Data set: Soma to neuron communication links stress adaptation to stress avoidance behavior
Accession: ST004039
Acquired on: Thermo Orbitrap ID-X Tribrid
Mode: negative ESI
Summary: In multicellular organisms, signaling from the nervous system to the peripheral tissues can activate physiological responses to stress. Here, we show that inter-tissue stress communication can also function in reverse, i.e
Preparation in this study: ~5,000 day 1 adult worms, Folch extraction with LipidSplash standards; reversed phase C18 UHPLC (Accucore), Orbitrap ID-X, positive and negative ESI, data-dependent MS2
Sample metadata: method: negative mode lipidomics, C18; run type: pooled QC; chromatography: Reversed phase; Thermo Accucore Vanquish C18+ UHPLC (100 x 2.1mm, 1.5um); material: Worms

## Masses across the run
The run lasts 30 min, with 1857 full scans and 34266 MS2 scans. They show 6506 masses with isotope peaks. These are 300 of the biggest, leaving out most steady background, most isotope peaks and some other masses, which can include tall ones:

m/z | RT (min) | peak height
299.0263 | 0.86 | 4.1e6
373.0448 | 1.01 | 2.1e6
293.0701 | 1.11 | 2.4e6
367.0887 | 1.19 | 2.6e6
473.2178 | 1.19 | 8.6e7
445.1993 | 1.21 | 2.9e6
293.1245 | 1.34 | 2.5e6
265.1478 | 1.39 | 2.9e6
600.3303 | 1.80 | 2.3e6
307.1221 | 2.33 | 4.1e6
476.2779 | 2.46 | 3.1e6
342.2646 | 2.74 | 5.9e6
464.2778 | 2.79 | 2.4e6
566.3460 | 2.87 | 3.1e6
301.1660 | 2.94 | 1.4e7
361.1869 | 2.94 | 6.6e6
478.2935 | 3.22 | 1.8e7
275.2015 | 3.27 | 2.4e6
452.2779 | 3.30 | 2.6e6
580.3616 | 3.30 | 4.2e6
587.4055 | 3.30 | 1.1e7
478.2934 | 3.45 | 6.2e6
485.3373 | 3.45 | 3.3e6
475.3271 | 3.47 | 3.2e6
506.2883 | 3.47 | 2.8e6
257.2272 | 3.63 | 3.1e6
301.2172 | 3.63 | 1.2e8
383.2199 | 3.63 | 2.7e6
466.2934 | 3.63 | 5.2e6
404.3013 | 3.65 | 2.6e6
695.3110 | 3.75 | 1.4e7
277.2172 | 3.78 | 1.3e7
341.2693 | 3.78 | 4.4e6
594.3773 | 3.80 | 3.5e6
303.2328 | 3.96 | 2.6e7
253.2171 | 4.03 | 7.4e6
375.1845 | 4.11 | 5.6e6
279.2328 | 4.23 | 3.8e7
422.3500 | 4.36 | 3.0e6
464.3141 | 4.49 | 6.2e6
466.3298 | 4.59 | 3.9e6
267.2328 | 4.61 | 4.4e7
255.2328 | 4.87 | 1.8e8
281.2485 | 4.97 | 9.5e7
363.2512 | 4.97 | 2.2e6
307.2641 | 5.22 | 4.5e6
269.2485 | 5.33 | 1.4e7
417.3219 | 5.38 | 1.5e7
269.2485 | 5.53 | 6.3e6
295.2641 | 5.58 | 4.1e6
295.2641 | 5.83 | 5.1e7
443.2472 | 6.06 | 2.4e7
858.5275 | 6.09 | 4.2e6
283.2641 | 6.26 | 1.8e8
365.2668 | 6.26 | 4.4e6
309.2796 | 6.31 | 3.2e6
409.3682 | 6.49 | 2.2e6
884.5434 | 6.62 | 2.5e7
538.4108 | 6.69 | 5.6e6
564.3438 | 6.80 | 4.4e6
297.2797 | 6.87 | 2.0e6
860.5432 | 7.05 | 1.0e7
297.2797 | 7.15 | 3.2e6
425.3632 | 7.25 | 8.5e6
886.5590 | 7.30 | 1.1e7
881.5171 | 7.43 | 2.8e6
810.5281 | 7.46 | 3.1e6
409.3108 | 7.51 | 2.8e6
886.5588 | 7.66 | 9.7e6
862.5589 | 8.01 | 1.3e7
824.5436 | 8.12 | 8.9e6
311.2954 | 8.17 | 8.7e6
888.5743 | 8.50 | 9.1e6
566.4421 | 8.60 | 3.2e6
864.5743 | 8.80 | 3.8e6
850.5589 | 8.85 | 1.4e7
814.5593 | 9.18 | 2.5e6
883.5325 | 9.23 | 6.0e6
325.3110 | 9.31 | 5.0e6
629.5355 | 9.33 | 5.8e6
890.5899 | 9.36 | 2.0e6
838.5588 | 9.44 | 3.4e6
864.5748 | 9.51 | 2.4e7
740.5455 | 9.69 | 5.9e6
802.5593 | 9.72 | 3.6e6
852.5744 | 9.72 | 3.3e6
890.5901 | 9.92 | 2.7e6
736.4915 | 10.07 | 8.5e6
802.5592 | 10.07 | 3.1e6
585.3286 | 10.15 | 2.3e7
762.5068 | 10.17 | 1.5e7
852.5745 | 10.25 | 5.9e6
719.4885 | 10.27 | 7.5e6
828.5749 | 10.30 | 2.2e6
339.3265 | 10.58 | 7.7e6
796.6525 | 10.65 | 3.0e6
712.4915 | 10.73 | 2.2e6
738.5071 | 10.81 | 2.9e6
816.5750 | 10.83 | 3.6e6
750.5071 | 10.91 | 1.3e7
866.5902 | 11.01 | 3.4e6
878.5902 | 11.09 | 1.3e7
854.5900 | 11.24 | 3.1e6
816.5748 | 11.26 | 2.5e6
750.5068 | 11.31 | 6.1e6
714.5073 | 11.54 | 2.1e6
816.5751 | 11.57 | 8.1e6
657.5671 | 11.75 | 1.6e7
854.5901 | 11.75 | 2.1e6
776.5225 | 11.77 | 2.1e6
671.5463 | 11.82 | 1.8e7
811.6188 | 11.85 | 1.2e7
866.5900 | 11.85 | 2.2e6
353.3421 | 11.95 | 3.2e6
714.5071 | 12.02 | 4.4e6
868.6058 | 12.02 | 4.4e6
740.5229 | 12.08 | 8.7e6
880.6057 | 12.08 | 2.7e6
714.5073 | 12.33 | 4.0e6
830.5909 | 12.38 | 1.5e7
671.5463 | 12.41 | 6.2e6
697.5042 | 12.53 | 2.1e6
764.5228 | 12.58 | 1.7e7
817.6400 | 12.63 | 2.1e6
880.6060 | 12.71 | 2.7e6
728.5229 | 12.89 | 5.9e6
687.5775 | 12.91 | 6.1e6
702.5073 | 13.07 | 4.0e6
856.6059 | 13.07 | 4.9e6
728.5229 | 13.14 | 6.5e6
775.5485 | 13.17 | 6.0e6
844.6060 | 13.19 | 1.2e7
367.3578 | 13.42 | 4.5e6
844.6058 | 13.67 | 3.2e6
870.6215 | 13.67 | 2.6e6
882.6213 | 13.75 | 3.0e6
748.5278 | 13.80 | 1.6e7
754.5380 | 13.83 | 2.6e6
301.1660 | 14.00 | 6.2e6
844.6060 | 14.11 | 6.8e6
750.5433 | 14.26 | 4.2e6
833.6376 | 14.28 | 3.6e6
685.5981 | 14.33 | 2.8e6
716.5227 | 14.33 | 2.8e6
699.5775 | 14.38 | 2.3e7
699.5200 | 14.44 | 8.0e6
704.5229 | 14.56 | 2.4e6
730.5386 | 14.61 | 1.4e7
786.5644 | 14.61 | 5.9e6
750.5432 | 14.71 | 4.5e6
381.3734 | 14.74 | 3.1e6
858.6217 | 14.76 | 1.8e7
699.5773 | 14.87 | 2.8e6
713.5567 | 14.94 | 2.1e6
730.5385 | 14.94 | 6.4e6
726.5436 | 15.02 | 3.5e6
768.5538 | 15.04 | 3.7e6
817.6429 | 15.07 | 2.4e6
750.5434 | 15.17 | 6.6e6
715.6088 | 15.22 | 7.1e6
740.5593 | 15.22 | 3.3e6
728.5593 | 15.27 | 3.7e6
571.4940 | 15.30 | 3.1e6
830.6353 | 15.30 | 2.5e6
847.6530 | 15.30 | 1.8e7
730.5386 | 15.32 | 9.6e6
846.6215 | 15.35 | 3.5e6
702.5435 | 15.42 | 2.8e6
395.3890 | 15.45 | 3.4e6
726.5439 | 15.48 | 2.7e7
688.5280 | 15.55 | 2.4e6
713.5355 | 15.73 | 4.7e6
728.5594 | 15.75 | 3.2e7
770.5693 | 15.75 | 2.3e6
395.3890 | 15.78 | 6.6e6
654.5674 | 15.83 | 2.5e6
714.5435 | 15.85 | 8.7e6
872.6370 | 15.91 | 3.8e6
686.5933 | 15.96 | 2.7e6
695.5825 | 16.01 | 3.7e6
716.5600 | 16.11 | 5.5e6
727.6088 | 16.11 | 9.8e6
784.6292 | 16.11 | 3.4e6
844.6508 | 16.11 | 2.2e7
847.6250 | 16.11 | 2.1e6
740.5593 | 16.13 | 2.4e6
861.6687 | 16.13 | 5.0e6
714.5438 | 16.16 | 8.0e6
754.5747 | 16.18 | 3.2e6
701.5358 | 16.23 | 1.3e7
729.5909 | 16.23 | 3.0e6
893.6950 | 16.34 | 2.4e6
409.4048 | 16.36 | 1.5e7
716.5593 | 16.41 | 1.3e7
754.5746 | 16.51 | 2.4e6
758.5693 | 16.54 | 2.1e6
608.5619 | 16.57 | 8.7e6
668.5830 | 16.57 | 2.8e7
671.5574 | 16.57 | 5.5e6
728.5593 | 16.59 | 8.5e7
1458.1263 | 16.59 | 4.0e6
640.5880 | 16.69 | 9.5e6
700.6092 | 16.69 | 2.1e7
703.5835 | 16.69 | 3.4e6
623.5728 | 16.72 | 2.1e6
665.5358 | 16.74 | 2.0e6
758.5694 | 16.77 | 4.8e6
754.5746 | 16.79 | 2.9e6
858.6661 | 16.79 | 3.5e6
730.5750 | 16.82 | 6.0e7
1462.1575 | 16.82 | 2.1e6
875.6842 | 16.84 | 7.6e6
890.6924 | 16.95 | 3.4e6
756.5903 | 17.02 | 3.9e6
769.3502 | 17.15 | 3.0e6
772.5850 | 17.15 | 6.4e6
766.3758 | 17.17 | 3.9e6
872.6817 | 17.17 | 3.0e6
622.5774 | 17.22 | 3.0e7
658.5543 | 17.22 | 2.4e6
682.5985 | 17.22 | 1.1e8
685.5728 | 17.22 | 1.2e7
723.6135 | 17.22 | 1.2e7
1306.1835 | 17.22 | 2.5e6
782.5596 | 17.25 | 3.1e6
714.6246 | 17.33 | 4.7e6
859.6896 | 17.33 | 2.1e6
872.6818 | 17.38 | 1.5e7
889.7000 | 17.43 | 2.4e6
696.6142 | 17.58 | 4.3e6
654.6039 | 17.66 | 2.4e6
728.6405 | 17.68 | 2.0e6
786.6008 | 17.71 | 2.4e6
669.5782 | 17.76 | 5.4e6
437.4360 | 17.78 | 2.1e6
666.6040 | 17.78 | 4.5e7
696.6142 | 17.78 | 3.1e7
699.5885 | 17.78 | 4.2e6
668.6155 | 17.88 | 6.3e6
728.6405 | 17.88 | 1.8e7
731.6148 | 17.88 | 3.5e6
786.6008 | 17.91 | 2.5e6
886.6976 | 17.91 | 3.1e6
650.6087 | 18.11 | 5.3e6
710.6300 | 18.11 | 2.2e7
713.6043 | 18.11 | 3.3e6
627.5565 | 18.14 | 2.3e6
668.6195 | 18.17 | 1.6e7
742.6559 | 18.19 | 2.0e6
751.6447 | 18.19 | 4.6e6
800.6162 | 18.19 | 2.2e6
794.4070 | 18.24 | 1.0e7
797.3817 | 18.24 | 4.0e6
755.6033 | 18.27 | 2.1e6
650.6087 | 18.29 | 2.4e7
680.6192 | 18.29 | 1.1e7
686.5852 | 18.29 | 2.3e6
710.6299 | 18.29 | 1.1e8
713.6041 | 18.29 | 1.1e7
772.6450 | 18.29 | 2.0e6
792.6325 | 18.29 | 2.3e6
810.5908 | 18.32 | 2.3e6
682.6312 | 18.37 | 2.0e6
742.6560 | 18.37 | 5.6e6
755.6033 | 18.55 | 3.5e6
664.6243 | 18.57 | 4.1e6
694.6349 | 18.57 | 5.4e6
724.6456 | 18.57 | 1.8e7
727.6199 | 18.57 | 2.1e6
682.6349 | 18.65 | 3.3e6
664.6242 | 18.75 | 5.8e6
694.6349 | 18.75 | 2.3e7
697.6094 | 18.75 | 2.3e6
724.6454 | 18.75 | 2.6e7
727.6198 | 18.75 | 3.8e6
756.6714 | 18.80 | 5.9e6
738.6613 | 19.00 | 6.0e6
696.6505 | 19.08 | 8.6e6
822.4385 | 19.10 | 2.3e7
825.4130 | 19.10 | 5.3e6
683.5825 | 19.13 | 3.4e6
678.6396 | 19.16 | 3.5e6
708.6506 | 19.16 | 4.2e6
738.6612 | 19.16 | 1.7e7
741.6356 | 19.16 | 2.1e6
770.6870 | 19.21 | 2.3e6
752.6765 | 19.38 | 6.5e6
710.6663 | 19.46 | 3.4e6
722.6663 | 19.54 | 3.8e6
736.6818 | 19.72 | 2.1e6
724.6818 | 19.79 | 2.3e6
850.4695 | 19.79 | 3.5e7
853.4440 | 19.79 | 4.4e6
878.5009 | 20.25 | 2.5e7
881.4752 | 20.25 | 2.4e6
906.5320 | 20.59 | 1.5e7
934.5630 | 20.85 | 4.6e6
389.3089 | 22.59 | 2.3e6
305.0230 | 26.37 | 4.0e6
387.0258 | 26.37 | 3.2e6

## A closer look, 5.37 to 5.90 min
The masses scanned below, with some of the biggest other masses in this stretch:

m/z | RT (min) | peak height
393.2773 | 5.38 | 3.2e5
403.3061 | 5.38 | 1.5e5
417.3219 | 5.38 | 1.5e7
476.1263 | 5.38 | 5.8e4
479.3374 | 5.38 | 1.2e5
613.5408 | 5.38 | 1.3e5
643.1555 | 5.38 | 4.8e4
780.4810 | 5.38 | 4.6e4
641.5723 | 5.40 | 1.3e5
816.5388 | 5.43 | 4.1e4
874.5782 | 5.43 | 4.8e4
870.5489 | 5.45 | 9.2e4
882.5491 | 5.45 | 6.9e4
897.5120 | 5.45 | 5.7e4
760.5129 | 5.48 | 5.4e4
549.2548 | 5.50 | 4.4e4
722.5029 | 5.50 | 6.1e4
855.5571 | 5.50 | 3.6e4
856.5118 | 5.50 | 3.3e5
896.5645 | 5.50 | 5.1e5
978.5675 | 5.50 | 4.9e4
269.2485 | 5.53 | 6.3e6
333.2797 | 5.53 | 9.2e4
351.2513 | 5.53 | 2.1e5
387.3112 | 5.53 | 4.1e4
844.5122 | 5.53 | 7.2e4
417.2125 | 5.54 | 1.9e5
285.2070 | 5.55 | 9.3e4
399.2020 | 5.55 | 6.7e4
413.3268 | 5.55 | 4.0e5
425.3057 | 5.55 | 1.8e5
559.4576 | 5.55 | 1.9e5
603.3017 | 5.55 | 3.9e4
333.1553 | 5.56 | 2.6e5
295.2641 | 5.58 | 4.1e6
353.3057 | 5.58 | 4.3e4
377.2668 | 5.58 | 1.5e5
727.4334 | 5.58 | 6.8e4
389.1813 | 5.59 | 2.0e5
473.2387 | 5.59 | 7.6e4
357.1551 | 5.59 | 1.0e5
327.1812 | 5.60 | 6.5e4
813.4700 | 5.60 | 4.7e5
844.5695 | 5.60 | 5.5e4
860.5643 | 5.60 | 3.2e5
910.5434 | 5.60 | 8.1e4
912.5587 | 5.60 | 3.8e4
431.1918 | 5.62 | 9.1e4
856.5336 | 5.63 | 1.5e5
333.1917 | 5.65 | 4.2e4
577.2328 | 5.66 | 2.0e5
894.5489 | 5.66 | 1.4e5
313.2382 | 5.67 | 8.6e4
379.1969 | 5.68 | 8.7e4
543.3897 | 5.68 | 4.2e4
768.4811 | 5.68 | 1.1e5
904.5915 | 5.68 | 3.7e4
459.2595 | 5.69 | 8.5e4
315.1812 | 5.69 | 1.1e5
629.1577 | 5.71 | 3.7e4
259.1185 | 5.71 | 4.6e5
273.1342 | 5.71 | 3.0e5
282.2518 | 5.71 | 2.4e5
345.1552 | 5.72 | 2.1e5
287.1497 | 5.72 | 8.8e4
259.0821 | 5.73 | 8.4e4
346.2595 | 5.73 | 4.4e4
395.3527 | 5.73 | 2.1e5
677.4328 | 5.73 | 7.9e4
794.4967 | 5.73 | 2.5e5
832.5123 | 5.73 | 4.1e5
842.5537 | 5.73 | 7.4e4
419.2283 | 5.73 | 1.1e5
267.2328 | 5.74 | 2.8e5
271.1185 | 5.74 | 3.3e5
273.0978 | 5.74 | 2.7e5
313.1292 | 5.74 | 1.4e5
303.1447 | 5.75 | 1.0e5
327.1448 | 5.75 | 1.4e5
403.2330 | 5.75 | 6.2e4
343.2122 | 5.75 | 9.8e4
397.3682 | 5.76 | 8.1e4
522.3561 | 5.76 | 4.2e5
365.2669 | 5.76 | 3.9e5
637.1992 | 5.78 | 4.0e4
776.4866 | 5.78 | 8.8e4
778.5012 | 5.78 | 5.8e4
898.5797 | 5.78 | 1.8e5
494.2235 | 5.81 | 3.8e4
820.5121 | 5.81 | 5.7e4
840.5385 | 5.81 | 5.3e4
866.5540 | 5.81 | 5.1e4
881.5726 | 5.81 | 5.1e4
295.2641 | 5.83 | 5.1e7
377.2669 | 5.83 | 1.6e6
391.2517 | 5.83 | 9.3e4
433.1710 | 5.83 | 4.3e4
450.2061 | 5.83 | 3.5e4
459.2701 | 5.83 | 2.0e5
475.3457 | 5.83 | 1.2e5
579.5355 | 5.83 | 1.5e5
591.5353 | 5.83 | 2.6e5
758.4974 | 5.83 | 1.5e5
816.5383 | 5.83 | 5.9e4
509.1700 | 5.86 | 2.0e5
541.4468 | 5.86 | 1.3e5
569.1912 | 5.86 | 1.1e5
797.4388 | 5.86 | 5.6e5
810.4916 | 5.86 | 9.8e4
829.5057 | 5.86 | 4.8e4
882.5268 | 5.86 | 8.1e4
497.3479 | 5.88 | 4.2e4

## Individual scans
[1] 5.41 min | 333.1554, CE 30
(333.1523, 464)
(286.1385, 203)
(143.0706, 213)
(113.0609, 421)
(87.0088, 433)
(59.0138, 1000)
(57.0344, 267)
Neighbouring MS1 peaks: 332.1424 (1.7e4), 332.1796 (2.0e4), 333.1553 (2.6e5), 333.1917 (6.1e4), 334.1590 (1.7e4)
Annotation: Composition C15H25O8-; not identified further. Estimated probability 0.98.

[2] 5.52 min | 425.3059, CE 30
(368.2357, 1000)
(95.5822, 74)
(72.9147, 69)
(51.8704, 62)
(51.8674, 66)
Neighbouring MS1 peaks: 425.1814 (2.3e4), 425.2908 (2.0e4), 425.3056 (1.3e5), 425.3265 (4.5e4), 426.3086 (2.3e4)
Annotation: C28H41O3-; most likely C28H42O3 as [M-H]-. No structure assigned. This scan alone may not settle the call. Estimated probability 0.75.
Ranked candidates for C28H42O3 [M-H]-:
CC(C)(C)c1cc(O)cc(C(C)(C)C)c1Oc1c(C(C)(C)C)cc(O)cc1C(C)(C)C: 8%
CC(C)(C)c1cc(Oc2cc(C(C)(C)C)c(O)c(C(C)(C)C)c2)cc(C(C)(C)C)c1O: 6%
CC(C)(C)c1cc(Oc2cc(C(C)(C)C)c(O)cc2C(C)(C)C)c(C(C)(C)C)cc1O: 3%
3,5-dibutyl-4-(2,6-dibutyl-4-hydroxyphenoxy)phenol, CCCCc1cc(O)cc(CCCC)c1Oc1c(CCCC)cc(O)cc1CCCC: 3%
other: 80%

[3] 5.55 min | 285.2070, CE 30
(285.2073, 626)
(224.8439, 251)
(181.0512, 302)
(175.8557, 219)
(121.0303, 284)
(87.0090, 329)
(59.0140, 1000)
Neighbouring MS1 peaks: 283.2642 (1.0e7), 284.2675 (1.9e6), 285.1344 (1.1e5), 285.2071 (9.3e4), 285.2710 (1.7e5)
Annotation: Composition C16H29O4-; not identified further. This scan alone may not settle the call. Estimated probability 0.97. The spectrum may be mixed.

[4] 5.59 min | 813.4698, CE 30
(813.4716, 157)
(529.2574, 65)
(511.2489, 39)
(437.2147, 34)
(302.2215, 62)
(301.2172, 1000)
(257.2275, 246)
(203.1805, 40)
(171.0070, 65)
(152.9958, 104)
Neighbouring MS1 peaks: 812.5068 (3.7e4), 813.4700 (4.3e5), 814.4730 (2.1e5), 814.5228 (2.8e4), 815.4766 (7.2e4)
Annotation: [M-H]- of PG 20:5_20:5, C46H71O10P (rule-based lipid annotation).

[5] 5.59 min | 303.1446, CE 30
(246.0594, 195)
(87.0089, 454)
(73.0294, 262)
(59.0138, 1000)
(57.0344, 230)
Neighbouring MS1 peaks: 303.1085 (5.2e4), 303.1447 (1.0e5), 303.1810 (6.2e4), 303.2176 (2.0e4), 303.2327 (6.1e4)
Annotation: Composition C14H23O7-; not identified further. Estimated probability 0.98.

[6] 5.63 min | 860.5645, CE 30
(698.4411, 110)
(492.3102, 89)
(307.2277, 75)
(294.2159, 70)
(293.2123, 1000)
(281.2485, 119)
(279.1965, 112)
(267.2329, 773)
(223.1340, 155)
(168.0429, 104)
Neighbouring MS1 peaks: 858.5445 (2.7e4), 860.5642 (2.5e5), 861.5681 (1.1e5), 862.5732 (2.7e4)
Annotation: Tentatively the lipid PC 36:3;O2 (C44H82NO10P, [M+HCOO]-). Estimated probability 0.55.

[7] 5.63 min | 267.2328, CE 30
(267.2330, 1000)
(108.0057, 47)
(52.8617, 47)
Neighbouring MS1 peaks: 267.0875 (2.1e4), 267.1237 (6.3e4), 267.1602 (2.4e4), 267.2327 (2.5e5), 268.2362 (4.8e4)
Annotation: Composition C17H31O2-; not identified further. This scan alone may not settle the call.

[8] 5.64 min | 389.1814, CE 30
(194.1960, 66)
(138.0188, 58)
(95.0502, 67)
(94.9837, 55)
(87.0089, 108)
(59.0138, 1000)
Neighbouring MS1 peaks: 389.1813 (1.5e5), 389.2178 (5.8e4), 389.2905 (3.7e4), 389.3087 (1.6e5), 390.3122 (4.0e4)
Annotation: Ion formula probably C18H29O9-. Estimated probability 0.65. The spectrum may be mixed.

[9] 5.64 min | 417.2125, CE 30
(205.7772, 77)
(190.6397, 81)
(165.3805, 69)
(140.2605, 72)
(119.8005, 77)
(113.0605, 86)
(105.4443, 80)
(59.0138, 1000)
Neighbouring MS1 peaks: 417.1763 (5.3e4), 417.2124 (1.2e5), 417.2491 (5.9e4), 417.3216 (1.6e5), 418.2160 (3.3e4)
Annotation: Ion formula probably C20H33O9-. Estimated probability 0.64. The spectrum may be mixed.

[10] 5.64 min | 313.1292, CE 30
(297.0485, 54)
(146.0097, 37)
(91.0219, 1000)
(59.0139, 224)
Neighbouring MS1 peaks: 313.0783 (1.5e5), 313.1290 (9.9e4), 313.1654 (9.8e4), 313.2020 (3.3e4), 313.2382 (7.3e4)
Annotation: Ion formula probably C15H21O7-. Another ion of the same compound would help confirm this. Much of the strong signal is not assigned to this ion. The spectrum may be mixed.

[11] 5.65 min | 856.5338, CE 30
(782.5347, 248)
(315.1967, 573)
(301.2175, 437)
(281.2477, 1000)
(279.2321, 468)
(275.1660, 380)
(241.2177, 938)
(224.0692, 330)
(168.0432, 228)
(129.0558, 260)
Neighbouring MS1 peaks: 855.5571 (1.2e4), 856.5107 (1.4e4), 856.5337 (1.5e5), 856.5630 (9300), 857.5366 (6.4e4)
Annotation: Mass differences fit C2H2O3 to 782.5347. Ion formula probably C45H79NO12P-. Estimated probability 0.61.

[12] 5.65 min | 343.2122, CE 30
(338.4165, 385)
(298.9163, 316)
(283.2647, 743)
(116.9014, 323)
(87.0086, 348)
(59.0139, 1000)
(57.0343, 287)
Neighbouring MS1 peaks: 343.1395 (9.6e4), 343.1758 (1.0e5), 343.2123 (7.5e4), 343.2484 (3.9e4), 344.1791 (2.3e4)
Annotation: Ion formula probably C18H31O6-. This scan alone may not settle the call. The spectrum may be mixed.

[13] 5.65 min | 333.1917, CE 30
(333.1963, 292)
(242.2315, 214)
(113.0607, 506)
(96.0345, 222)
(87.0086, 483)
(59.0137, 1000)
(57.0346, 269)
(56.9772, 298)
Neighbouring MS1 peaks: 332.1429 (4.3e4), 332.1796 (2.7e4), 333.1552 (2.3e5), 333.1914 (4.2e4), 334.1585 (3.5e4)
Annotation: Ion formula probably C16H29O7-. Estimated probability 0.68. The spectrum may be mixed.

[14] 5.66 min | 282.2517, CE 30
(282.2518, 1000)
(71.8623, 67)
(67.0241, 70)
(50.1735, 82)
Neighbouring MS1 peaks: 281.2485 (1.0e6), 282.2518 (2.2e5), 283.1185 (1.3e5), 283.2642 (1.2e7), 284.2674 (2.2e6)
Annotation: Ion formula probably C18H33O2-. What was isolated is the M+1 isotope of that ion.

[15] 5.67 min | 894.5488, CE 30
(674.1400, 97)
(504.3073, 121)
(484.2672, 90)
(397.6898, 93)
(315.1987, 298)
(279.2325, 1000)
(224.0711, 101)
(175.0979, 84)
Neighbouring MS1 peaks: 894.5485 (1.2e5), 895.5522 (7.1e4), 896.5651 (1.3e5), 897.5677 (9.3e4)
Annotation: Ion formula probably C48H81NO12P-. Estimated probability 0.72. Likely class: Glycerophospholipids.
Ranked candidates:
CCCCCC=CCC=CCCCCCCCC(=O)OCC(COP(=O)([O-])OCC[N+](C)(C)C)OC(=O)CCCC=CCC1C=CC(=O)C1C=CC(O)CCCCC as [M+CH3COO]-: 7%
CCCCCC=CCC=CCCCCCCCC(=O)OC(COC(=O)CCCC=CCC1C=CC(=O)C1C=CC(O)CCCCC)COP(=O)([O-])OCC[N+](C)(C)C as [M+CH3COO]-: 6%
CCCCCC=CCC=CCCCCCCCCCCCC(=O)OC(COC(=O)CCCC=CCC1C=CC(=O)C1C=CC(O)CCCCC)COP(=O)(O)OCCN as [M+HCOO]-: 5%
other: 82%

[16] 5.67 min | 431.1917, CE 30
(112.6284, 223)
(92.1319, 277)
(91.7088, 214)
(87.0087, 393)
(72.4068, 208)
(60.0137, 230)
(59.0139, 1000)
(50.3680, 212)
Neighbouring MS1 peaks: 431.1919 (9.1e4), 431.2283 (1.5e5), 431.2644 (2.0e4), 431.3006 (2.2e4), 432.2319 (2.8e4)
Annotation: Ion formula probably C20H31O10-. Estimated probability 0.85. The spectrum may be mixed.

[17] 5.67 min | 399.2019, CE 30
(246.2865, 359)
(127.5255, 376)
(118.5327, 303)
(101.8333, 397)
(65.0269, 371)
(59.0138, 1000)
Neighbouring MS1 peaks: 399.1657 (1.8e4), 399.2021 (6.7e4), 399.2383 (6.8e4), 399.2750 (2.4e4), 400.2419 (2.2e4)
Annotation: Composition C20H31O8-; not identified further. Much of the strong signal is not assigned to this ion. The spectrum may be mixed.

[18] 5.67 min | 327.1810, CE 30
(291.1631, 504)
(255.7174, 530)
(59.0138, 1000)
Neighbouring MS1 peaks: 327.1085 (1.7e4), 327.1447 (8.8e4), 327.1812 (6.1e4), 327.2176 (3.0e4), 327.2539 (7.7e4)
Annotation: Ion formula probably C17H27O6-. The spectrum may be mixed.

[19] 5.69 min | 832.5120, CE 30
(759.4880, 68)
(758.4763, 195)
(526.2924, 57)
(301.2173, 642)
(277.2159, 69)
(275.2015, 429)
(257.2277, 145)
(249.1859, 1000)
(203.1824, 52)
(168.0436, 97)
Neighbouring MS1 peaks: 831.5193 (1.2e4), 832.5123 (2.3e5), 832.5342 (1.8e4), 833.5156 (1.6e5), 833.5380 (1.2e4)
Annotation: [M+CH3COO]- of PC 36:8, C44H72NO8P (rule-based lipid annotation).

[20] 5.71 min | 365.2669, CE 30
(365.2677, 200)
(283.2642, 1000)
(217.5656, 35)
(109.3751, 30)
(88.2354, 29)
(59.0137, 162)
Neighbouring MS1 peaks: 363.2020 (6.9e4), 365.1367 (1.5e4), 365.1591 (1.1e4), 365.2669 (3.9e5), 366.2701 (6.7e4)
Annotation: Ion formula probably C20H38NaO4-. Another ion of the same compound would help confirm this. Estimated probability 0.86.

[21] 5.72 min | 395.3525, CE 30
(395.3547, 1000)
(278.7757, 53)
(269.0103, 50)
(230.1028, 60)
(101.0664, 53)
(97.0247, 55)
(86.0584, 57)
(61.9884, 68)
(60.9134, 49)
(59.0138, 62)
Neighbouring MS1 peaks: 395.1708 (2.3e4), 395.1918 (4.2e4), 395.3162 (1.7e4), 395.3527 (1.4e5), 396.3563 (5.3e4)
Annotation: Ion formula probably C25H47O3-. This scan alone may not settle the call.

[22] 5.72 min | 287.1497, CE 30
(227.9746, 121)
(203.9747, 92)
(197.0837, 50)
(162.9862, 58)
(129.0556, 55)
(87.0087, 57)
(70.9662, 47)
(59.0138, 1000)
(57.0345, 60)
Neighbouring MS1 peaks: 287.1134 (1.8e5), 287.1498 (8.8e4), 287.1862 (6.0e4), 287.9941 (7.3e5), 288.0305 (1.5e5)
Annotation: Ion formula probably C14H23O6-. Estimated probability 0.57. The spectrum may be mixed.

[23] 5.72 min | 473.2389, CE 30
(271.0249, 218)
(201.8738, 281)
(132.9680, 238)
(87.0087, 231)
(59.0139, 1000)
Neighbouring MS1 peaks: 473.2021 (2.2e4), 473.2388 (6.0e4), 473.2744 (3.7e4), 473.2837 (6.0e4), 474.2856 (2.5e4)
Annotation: Ion formula probably C23H37O10-. This scan alone may not settle the call. Estimated probability 0.83. The spectrum may be mixed.

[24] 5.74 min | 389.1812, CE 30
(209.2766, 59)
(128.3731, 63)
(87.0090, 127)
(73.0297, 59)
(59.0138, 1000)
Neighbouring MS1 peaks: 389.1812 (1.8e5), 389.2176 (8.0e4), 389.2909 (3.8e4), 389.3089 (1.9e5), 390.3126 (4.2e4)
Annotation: Composition C18H29O9-; not identified further. Estimated probability 0.97. The spectrum may be mixed.

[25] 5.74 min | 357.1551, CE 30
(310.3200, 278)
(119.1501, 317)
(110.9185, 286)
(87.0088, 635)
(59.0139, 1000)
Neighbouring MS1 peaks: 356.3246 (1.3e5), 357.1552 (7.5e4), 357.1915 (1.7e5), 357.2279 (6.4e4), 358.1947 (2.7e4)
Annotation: Ion formula probably C17H25O8-. Estimated probability 0.89. The spectrum may be mixed.

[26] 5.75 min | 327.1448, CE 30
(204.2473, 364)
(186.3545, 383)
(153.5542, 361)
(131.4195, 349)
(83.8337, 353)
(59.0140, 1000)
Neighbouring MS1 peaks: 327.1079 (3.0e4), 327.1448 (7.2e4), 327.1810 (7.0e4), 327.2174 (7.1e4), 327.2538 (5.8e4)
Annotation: Ion formula probably C16H23O7-. This scan alone may not settle the call. The spectrum may be mixed.

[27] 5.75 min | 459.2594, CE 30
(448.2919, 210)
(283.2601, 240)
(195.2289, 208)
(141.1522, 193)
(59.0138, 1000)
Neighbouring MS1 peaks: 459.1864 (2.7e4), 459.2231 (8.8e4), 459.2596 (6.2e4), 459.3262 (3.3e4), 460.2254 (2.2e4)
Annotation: Ion formula probably C23H39O9-. Another ion of the same compound would help confirm this. Estimated probability 0.82. The spectrum may be mixed.

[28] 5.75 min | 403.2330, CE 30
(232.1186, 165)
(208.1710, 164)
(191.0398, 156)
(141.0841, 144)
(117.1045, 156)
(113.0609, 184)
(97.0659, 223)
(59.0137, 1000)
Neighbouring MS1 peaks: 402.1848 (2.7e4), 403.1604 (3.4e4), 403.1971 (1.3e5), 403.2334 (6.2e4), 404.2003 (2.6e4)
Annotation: Composition C20H35O8-; not identified further. This scan alone may not settle the call. Estimated probability 0.92. The spectrum may be mixed.

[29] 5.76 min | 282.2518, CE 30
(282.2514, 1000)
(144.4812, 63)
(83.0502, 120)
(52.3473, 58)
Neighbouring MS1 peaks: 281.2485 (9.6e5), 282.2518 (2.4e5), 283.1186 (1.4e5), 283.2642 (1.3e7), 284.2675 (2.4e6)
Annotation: Ion formula probably C18H33O2-. What was isolated is the M+1 isotope of that ion.

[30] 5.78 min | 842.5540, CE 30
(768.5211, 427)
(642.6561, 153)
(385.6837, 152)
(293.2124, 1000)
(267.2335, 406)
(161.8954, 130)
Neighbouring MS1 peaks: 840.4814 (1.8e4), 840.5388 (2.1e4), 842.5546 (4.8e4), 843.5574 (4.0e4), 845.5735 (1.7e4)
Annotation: Composition C45H81NO11P-; not identified further. Estimated probability 0.91. Likely class: Glycerophospholipids.

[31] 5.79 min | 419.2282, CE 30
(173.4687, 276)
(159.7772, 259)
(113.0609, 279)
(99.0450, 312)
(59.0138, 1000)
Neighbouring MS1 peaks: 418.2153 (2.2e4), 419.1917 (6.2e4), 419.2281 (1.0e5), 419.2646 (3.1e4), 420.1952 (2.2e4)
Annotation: Ion formula probably C20H35O9-. Estimated probability 0.53.

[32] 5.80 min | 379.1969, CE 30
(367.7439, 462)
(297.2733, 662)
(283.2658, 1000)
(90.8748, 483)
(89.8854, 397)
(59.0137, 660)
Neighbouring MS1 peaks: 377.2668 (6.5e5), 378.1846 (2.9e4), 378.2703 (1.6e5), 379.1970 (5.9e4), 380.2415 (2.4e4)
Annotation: Ion formula probably C17H31O9-. Another ion of the same compound would help confirm this. Much of the strong signal is not assigned to this ion.

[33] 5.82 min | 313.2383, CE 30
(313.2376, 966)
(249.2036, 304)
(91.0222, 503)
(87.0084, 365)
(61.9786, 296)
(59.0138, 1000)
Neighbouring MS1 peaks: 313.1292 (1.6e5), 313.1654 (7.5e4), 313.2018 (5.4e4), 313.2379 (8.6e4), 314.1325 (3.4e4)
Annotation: Composition C18H33O4-; not identified further. Estimated probability 0.92.

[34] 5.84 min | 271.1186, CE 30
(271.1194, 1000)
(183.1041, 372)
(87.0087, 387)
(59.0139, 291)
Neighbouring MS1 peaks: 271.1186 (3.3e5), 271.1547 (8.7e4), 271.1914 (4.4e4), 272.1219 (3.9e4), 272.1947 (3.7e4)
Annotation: Composition C13H19O6-; not identified further. Estimated probability 0.96.

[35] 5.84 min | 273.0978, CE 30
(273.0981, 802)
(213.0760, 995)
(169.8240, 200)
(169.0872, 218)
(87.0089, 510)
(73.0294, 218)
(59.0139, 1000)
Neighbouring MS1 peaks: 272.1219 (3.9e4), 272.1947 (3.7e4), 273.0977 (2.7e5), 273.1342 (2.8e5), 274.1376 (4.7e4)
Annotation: Composition C12H17O7-; not identified further. Estimated probability 0.99.

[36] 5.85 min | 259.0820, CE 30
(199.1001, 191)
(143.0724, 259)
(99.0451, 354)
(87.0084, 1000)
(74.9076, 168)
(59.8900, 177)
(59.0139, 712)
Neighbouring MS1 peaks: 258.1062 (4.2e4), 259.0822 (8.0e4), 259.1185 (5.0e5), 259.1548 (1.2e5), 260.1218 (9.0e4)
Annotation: Composition C11H15O7-; not identified further. Estimated probability 0.99.

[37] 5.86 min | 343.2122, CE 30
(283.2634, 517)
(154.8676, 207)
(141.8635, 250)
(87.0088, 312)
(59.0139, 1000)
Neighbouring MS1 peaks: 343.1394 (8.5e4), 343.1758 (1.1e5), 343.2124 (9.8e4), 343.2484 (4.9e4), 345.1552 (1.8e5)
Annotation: Composition C18H31O6-; not identified further. Estimated probability 0.92.

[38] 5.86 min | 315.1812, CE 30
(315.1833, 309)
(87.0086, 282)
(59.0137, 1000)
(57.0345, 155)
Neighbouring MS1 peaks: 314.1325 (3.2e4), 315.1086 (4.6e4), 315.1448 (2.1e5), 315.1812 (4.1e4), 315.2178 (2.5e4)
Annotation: Composition C16H27O6-; not identified further. Estimated probability 0.99.

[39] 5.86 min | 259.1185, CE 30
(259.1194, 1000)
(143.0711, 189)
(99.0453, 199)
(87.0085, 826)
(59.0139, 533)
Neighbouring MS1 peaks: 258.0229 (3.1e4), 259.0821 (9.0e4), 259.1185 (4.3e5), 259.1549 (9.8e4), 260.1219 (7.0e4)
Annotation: Composition C12H19O6-; not identified further. Estimated probability 1.00.

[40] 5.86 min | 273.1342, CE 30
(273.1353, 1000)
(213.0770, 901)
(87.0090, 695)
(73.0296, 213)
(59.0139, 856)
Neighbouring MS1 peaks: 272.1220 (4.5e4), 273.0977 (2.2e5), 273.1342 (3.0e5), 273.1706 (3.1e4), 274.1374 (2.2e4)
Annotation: Composition C13H21O6-; not identified further. Estimated probability 0.99.

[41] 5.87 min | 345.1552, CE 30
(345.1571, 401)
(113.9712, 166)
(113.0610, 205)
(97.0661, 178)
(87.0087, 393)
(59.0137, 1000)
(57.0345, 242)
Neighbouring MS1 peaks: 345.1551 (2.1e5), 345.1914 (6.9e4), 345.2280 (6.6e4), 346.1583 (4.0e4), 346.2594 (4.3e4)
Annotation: Composition C16H25O8-; not identified further. Estimated probability 0.97.

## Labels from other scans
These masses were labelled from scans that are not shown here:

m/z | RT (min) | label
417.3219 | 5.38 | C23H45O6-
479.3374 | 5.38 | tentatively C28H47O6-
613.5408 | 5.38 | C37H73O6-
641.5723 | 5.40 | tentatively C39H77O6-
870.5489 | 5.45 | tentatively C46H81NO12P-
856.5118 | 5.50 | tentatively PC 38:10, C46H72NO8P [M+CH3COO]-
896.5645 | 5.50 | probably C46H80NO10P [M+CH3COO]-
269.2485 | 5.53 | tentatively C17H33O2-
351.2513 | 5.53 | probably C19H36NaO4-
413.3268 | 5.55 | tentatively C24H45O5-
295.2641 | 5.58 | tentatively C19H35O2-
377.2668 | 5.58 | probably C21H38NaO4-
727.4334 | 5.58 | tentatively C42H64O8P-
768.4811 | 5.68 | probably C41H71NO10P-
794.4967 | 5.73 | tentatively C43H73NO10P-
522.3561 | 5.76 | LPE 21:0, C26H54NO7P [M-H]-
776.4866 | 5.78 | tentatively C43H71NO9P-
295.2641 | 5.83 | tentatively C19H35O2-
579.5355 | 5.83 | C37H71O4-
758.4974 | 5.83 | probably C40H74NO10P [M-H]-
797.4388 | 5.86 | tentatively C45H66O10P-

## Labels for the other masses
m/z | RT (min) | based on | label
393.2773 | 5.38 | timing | probably [M+Cl]- of the molecule that gives 417.3219 (C21H42O4)
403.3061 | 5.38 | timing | probably [M+HCOO]- of the molecule that gives 417.3219 (C21H42O4)
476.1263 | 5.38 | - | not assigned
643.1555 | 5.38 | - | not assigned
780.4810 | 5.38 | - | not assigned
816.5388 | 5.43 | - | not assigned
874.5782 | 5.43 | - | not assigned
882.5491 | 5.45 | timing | probably [M+HCOO]- of the molecule that gives 896.5645 (C46H80NO10P)
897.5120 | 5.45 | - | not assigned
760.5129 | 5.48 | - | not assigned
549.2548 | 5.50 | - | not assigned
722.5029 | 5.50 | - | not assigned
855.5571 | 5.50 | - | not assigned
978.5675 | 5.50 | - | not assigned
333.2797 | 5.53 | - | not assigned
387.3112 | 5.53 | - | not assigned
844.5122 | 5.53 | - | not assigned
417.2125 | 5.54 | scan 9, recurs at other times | tentatively C20H33O9- (the spectrum may be mixed) (perhaps background, or a peak's tail)
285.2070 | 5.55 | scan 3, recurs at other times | probably C16H29O4- (the spectrum may be mixed) (perhaps background, or a peak's tail)
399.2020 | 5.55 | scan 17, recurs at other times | probably C20H31O8- (the spectrum may be mixed) (perhaps background, or a peak's tail)
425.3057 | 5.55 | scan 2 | probably C28H42O3 [M-H]-
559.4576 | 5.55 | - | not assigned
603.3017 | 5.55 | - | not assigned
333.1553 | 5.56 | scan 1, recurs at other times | C15H25O8- (perhaps background, or a peak's tail)
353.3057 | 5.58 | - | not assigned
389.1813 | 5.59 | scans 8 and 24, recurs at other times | tentatively C18H29O9- (the spectrum may be mixed) (perhaps background, or a peak's tail)
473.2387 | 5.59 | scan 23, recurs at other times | tentatively C23H37O10- (the spectrum may be mixed) (perhaps background, or a peak's tail)
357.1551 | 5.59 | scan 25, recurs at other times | tentatively C17H25O8- (the spectrum may be mixed) (perhaps background, or a peak's tail)
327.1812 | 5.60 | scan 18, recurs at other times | tentatively C17H27O6- (the spectrum may be mixed) (perhaps background, or a peak's tail)
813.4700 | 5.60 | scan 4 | PG 20:5_20:5 or its isomer BMP, C46H71O10P [M-H]-
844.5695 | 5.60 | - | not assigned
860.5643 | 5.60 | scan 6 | tentatively PC 36:3;O2, C44H82NO10P [M+HCOO]-
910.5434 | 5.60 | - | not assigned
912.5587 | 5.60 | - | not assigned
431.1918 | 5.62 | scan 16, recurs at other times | tentatively C20H31O10- (the spectrum may be mixed) (perhaps background, or a peak's tail)
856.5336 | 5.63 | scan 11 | tentatively C45H79NO12P-
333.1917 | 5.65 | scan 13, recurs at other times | tentatively C16H29O7- (the spectrum may be mixed) (perhaps background, or a peak's tail)
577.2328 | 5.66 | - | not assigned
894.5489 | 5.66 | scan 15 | tentatively C48H81NO12P-
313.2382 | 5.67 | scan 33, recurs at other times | C18H33O4- (perhaps background, or a peak's tail)
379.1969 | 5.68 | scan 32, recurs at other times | tentatively C17H31O9- (the spectrum may be mixed) (perhaps background, or a peak's tail)
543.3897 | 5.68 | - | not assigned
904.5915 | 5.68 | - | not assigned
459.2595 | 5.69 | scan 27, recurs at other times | tentatively C23H39O9- (the spectrum may be mixed) (perhaps background, or a peak's tail)
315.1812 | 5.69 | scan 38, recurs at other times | C16H27O6- (perhaps background, or a peak's tail)
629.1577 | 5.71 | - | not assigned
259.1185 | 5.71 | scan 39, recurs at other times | C12H19O6- (perhaps background, or a peak's tail)
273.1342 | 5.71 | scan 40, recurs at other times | C13H21O6- (perhaps background, or a peak's tail)
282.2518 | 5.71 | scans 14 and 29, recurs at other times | perhaps an isotope peak of C18H33O2- (perhaps background, or a peak's tail)
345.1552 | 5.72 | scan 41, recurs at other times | C16H25O8- (perhaps background, or a peak's tail)
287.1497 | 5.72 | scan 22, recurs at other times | tentatively C14H23O6- (the spectrum may be mixed) (perhaps background, or a peak's tail)
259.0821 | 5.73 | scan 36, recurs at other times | C11H15O7- (perhaps background, or a peak's tail)
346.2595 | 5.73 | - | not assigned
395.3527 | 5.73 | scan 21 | tentatively C25H47O3-
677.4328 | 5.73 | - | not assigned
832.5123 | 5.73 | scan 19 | PC 36:8, C44H72NO8P [M+CH3COO]-
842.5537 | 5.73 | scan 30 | C45H81NO11P-
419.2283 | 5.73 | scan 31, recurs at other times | tentatively C20H35O9- (perhaps background, or a peak's tail)
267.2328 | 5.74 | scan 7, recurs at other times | probably C17H31O2- (perhaps background, or a peak's tail)
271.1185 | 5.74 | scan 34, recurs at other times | C13H19O6- (perhaps background, or a peak's tail)
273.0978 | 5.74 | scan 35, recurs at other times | C12H17O7- (perhaps background, or a peak's tail)
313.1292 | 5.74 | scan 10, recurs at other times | tentatively C15H21O7- (the spectrum may be mixed) (perhaps background, or a peak's tail)
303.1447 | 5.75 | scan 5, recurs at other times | C14H23O7- (perhaps background, or a peak's tail)
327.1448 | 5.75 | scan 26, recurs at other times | tentatively C16H23O7- (the spectrum may be mixed) (perhaps background, or a peak's tail)
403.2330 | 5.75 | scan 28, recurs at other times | probably C20H35O8- (the spectrum may be mixed) (perhaps background, or a peak's tail)
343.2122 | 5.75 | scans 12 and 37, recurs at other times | tentatively C18H31O6- (the spectrum may be mixed) (perhaps background, or a peak's tail)
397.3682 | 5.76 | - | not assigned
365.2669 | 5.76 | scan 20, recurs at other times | tentatively C20H38NaO4- (perhaps background, or a peak's tail)
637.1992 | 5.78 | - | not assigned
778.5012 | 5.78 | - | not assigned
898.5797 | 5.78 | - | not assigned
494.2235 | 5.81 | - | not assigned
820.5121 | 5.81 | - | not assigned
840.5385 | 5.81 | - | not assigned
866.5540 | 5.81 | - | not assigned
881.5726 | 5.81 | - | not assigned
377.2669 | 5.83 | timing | probably [M-H+CH3COONa]- of the molecule that gives 295.2641 (tentatively C19H36O2)
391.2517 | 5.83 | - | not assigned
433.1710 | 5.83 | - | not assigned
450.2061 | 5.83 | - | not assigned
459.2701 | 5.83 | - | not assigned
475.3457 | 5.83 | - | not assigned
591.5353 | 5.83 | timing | probably [2M-H]- of the molecule that gives 295.2641 (tentatively C19H36O2)
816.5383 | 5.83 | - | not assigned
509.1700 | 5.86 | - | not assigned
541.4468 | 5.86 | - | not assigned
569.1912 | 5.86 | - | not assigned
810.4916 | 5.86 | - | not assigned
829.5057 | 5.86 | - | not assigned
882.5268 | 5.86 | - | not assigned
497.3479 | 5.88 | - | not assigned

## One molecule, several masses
- At 5.38 min, 3 masses probably come from one molecule, C21H42O4: 417.3219 [M+CH3COO]-, 403.3061 [M+HCOO]- and 393.2773 [M+Cl]-.
- At 5.50 min, 2 masses probably come from one molecule, C46H80NO10P: 896.5645 [M+CH3COO]- and 882.5491 [M+HCOO]-.
- At 5.83 min, 3 masses probably come from one molecule, C19H36O2: 295.2641 [M-H]-, 377.2669 [M-H+CH3COONa]- and 591.5353 [2M-H]-.